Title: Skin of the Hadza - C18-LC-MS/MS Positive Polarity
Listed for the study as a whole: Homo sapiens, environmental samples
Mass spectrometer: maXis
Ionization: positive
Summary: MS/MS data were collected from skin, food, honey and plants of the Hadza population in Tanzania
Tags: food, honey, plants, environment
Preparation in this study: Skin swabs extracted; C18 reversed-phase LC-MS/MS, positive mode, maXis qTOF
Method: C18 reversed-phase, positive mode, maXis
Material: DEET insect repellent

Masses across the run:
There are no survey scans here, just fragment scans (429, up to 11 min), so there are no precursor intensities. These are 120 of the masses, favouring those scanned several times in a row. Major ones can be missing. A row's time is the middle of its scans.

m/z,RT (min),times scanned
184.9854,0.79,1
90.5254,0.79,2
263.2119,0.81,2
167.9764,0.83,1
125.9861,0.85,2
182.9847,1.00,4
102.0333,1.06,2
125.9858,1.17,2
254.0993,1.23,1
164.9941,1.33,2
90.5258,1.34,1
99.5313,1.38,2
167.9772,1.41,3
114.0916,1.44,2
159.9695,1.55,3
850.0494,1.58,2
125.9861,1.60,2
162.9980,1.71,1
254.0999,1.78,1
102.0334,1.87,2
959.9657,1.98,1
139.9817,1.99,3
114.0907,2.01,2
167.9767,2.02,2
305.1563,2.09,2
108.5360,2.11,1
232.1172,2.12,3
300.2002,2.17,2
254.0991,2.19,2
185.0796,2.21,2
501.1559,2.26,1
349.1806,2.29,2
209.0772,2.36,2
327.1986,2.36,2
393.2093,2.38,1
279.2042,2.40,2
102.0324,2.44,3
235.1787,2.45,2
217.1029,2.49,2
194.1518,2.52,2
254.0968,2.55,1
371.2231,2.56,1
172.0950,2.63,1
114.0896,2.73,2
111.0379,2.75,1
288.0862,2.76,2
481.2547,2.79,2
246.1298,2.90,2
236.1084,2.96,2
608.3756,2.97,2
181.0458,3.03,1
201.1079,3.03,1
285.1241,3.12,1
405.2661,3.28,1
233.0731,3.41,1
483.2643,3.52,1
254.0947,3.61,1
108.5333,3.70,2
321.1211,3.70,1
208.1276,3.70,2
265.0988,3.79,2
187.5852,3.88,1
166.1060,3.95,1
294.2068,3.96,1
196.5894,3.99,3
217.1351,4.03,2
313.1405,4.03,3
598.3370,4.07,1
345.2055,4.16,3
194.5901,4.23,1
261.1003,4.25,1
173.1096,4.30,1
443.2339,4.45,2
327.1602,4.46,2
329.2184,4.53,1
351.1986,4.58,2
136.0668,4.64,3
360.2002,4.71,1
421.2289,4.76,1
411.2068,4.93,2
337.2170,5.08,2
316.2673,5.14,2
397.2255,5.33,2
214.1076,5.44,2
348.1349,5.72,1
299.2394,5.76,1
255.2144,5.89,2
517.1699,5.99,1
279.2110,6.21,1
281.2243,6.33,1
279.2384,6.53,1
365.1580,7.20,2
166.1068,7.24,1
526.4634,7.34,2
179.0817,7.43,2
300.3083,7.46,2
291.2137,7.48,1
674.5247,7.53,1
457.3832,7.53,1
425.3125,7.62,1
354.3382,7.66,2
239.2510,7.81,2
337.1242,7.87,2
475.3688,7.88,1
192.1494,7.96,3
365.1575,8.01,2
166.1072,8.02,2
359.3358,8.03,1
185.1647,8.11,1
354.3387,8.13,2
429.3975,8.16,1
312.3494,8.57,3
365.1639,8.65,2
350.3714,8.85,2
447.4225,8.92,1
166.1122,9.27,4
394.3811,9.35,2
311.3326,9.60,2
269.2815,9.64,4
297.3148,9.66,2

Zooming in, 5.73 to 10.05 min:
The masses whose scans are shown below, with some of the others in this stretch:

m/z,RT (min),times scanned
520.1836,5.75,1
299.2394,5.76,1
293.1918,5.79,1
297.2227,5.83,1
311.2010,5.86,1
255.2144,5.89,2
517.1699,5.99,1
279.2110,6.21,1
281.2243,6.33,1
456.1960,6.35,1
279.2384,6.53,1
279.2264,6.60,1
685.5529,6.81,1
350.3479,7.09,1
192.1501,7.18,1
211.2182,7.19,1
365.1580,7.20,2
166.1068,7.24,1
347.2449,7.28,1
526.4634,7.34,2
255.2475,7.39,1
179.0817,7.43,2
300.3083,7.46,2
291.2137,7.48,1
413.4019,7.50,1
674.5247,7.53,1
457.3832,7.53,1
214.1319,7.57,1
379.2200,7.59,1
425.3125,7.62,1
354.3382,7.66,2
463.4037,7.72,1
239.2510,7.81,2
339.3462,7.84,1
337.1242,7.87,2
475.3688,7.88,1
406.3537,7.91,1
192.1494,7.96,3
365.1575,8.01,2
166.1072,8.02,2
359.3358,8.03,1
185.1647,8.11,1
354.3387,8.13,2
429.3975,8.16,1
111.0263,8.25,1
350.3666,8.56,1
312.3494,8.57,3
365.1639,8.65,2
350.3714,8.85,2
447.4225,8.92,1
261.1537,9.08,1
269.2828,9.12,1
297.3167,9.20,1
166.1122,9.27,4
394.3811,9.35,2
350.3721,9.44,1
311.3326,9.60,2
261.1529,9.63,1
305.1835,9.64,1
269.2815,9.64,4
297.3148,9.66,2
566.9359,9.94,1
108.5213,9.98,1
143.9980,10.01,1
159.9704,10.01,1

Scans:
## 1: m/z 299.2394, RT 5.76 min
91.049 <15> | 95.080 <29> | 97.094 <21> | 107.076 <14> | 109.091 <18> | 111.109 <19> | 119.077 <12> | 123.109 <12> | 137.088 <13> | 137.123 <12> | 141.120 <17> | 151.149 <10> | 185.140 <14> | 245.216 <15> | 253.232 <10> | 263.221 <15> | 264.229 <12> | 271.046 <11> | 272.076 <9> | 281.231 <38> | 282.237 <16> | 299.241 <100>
Mass differences fit CH2O2 to 253.232. By mass alone: 151.149 C11H19+.

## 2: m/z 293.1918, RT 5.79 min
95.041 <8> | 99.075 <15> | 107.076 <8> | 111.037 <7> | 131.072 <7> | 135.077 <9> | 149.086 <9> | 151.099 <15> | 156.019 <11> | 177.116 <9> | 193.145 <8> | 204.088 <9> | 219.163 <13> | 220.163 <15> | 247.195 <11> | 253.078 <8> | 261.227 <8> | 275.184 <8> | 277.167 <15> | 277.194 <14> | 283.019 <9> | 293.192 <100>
Best ion formula, uncertain: C21H25O+. Another ion of the same compound would help confirm this.

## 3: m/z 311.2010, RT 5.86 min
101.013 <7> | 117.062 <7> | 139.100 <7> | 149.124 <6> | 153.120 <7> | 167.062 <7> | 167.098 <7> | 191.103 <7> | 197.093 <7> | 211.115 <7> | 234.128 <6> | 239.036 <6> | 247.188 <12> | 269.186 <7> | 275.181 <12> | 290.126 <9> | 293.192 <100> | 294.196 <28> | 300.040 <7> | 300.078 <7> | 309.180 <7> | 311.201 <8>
Best ion formula, uncertain: C21H27O2+. (p = 0.86).
Structure candidates, most likely first: 10% Nomegestrol, CC(=O)C1(O)CCC2C3C=C(C)C4=CC(=O)CCC4C3CCC21C as [M+H-H2O]+; 5% CC12CCC3C4CCC(=O)C=C4C=CC3C1CCC21C=CCO1 as [M+H]+; 85% other
Peak formulas, by exact mass: 275.181: C21H23+ (2 H2O lost); 293.192: C21H25O+ (H2O lost); 311.201: C21H27O2+ precursor

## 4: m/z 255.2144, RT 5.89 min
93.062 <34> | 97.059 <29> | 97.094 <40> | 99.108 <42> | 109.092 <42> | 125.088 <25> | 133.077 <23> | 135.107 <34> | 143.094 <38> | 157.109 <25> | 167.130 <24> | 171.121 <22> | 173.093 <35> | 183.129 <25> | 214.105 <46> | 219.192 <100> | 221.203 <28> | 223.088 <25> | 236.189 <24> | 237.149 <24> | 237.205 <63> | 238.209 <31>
Mass differences fit H2O to 237.205, 2 H2O to 219.192.

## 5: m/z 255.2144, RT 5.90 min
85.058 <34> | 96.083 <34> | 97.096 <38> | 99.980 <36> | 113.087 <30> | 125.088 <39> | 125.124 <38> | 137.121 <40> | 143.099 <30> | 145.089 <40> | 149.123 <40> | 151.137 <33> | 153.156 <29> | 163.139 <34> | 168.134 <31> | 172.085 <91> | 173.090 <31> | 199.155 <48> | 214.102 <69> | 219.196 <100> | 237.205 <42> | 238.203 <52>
Mass differences fit H2O to 237.205.

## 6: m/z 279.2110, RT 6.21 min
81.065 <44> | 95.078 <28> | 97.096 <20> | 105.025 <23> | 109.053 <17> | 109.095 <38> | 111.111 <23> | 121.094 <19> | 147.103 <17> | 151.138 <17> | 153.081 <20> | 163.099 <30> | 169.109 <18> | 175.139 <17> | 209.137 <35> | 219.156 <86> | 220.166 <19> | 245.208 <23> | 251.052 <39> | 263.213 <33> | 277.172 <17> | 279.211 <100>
Unassigned.

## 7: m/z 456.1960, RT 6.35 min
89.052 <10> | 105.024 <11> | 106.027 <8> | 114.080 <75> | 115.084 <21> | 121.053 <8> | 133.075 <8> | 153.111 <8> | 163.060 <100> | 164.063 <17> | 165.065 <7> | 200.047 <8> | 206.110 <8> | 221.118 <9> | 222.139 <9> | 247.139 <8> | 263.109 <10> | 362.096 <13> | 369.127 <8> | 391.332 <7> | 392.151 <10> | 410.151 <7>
No confident match or formula.

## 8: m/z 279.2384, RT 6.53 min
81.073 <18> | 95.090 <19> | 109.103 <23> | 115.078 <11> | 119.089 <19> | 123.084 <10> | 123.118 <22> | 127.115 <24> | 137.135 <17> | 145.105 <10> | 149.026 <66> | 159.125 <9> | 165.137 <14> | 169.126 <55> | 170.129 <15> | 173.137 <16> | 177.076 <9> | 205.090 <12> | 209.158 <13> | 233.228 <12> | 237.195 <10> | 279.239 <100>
Unassigned.

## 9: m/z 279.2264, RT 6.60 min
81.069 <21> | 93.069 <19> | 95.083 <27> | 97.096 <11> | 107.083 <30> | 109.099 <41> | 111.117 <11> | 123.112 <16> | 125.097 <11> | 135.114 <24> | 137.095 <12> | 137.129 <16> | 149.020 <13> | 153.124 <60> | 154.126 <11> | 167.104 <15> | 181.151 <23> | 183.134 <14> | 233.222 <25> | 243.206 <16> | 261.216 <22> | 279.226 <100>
Mass differences fit H2O to 261.216, 2 H2O to 243.206, CH2O2 to 233.222.

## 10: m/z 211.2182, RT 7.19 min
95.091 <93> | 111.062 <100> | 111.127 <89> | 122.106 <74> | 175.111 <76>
Best ion formula, uncertain: C13H27N2+. Some main peaks are unassigned, so the spectrum may be mixed.

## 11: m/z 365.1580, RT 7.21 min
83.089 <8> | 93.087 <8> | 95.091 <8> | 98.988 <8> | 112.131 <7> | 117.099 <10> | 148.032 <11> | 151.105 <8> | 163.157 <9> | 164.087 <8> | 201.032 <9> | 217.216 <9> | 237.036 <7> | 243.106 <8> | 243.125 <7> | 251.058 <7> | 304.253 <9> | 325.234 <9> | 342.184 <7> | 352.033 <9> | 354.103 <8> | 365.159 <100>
Best ion formula, uncertain: C19H25O7+. The call may need more than this one scan.

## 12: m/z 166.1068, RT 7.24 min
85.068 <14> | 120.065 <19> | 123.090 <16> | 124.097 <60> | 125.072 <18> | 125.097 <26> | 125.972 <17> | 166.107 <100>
Mass differences fit C2H2O to 124.097, C2H6O to 120.065. By mass alone: 120.065 C4H10NO3+.

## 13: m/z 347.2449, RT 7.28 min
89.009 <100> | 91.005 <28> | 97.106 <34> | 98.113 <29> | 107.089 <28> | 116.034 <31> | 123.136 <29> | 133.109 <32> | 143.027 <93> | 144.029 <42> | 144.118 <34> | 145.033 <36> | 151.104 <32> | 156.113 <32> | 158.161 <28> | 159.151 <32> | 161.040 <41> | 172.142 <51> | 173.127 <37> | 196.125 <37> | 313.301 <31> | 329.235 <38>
Mass differences fit H2O to 329.235. By mass alone: 159.151 C8H19N2O+, 116.034 C4H6NO3+.

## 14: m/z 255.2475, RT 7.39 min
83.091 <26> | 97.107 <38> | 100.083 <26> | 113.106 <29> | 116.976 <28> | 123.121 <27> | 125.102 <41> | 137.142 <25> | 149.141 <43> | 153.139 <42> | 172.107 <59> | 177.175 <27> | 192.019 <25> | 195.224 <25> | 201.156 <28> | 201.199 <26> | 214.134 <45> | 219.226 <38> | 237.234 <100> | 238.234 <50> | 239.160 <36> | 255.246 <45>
Mass differences fit 2 H2O to 219.226.

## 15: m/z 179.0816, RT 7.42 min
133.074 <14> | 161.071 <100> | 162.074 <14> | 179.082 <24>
Ion formula C9H11N2O2+; adduct and structure open. (p = 0.99).
Peak formulas, by exact mass: 161.071: C9H9N2O+ (H2O lost); 179.082: C9H11N2O2+ precursor

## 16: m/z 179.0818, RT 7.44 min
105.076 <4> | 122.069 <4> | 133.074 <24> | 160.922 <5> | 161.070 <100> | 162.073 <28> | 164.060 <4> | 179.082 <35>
Ion formula C9H11N2O2+; adduct and structure open. (p = 0.99).
Peak formulas, by exact mass: 161.070: C9H9N2O+ (H2O lost); 179.082: C9H11N2O2+ precursor

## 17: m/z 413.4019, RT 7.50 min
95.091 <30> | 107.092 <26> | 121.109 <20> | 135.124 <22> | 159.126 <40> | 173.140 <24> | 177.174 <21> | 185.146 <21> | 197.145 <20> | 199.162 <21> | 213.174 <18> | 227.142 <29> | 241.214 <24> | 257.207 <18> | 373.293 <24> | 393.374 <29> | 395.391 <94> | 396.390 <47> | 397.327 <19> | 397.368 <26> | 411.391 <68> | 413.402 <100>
Mass differences fit H2O to 395.391.

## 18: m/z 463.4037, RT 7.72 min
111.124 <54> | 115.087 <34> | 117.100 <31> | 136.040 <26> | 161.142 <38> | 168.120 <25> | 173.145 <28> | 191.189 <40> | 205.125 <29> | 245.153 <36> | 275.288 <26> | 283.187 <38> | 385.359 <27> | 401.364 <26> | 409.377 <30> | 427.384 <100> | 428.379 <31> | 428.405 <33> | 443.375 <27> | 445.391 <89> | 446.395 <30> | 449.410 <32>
Mass differences fit H2O to 445.391, 2 H2O to 427.384, C6H6 to 385.359. By mass alone: 115.087 C5H11N2O+.

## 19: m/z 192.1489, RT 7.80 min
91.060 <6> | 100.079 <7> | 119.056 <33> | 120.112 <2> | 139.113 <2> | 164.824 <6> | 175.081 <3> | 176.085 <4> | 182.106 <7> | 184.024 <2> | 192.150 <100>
Not annotated.

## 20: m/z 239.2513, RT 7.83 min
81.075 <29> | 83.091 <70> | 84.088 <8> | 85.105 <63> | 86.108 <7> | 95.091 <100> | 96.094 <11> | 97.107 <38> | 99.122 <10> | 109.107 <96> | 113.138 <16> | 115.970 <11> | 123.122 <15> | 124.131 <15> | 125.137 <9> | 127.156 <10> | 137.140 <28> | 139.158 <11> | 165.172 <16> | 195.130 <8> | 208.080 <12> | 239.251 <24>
No annotation.

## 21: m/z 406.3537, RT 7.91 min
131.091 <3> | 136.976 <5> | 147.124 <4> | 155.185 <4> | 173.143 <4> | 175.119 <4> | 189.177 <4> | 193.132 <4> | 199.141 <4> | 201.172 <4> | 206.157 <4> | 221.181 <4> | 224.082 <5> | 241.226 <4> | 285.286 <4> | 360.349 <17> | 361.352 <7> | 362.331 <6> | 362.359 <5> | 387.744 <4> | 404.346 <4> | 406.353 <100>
Mass differences fit CH2O2 to 360.349. By mass alone: 147.124 C5H15N4O+.

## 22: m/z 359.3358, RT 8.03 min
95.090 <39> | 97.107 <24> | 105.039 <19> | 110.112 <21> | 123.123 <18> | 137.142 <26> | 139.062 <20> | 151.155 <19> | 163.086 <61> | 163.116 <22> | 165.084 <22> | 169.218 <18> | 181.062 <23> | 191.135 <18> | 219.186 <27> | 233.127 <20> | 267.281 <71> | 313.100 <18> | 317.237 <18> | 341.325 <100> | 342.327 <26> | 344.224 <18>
Mass differences fit H2O to 341.325.

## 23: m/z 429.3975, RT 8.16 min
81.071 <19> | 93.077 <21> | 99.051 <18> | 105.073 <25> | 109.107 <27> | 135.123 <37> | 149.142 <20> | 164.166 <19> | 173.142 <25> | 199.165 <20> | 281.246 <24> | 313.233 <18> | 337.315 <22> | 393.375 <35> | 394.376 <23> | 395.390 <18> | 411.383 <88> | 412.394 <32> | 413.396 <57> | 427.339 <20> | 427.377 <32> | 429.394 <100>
Mass differences fit 2 H2O to 393.375. By mass alone: 81.071 C6H9+.

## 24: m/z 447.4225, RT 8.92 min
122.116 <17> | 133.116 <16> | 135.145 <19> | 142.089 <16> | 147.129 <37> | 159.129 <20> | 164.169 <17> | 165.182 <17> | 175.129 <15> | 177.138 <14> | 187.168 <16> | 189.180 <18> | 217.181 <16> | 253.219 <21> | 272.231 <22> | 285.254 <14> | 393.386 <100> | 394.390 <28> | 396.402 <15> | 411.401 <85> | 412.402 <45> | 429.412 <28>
Mass differences fit H2O to 429.412, 2 H2O to 411.401.

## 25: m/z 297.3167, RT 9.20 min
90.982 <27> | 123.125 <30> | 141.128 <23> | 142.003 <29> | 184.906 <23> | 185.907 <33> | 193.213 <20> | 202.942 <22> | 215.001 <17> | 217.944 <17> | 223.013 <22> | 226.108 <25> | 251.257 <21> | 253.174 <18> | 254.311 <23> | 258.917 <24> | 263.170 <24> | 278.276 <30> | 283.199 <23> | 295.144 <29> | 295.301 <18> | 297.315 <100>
Mass differences fit HNCO to 254.311.

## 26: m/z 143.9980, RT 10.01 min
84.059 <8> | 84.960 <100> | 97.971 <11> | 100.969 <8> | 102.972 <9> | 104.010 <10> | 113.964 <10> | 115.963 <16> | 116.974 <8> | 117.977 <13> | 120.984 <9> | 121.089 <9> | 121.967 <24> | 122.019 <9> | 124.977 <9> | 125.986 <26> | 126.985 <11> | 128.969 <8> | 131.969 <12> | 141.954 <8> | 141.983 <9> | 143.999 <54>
Reads as inorganic or metal-containing ion. This scan alone may not settle the call. (p = 0.75)

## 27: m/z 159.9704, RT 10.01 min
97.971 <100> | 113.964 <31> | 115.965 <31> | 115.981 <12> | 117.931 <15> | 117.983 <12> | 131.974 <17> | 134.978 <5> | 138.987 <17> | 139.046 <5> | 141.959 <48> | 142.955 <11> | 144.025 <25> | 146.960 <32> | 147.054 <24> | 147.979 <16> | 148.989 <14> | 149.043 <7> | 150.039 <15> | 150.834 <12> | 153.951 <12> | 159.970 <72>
Best ion formula, uncertain: C4H2NO4S+.

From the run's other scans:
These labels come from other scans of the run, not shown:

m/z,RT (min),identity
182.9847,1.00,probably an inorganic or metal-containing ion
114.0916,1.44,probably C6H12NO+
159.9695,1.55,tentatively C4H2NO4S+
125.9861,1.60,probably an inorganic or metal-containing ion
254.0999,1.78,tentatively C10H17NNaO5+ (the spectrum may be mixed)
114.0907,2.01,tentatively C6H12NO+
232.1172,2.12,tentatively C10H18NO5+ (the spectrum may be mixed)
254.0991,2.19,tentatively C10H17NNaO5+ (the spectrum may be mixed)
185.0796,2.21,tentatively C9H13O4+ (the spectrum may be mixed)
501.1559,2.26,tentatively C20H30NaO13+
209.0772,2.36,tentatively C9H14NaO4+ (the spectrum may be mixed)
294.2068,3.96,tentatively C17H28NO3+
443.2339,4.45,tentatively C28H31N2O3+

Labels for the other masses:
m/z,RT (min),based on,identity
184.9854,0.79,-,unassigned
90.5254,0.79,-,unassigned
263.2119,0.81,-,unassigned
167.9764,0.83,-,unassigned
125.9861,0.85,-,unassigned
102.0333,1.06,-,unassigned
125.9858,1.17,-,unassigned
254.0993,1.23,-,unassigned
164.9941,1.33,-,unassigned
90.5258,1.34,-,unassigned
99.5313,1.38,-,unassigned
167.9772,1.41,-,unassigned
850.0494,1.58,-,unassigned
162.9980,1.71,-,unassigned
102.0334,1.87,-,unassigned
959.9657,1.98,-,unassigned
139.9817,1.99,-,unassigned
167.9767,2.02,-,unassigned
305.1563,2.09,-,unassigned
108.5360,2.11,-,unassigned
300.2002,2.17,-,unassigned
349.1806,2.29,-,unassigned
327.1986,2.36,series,"probably a PEG-type polymer or detergent, one of a series 44.026 Da apart in neutral mass"
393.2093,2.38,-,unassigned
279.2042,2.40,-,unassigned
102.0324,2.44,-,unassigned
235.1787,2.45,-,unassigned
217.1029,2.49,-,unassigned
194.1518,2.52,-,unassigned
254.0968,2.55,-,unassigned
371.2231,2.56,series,"probably a PEG-type polymer or detergent, one of a series 44.026 Da apart in neutral mass"
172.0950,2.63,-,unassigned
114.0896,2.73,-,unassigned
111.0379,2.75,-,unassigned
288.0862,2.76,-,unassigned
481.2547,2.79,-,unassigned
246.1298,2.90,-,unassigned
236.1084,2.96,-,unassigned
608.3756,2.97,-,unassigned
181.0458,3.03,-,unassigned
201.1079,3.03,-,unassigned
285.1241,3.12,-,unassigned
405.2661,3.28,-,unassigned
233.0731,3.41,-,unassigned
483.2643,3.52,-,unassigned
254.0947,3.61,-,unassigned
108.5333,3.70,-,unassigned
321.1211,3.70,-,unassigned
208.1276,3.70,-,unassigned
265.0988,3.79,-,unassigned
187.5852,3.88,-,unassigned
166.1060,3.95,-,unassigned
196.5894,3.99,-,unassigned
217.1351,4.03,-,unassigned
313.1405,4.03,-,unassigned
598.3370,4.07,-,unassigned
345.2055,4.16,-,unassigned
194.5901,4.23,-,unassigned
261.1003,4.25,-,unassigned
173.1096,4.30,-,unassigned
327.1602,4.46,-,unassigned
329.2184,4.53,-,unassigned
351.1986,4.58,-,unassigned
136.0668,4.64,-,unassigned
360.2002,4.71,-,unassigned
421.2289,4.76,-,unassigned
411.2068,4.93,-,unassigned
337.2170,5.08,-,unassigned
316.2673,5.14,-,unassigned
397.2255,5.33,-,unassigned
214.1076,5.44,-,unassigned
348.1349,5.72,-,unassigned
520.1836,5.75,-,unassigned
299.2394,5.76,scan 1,unassigned
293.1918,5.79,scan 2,tentatively C21H25O+
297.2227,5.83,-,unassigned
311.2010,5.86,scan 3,tentatively C21H27O2+
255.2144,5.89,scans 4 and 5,unassigned
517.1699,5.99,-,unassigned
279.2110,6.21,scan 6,unassigned
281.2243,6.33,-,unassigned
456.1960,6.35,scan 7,unassigned
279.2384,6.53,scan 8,unassigned
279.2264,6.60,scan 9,unassigned
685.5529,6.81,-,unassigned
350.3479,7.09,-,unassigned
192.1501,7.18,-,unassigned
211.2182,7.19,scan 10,tentatively C13H27N2+ (the spectrum may be mixed)
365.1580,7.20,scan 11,tentatively C19H25O7+
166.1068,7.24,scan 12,unassigned
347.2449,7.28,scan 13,unassigned
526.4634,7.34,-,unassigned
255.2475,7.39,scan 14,unassigned
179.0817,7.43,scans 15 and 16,C9H11N2O2+
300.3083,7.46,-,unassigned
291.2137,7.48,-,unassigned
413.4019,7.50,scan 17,unassigned
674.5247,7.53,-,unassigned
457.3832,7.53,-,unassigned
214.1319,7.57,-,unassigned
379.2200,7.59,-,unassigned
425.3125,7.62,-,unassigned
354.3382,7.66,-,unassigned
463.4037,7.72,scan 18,unassigned
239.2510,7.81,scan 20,unassigned
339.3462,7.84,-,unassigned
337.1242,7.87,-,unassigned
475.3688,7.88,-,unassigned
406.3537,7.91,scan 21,unassigned
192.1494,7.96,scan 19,unassigned
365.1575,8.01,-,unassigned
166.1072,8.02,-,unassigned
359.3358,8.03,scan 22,unassigned
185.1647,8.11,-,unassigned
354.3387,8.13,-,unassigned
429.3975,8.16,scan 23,unassigned
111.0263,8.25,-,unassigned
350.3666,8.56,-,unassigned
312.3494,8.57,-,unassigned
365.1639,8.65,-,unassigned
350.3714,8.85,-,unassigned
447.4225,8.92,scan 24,unassigned
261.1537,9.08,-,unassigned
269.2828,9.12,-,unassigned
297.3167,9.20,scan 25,unassigned
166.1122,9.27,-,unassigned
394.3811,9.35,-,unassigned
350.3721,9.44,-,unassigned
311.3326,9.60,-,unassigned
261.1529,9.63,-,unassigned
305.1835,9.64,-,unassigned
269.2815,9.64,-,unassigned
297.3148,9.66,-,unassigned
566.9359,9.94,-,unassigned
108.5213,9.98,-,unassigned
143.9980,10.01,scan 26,probably an inorganic or metal-containing ion
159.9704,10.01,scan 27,tentatively C4H2NO4S+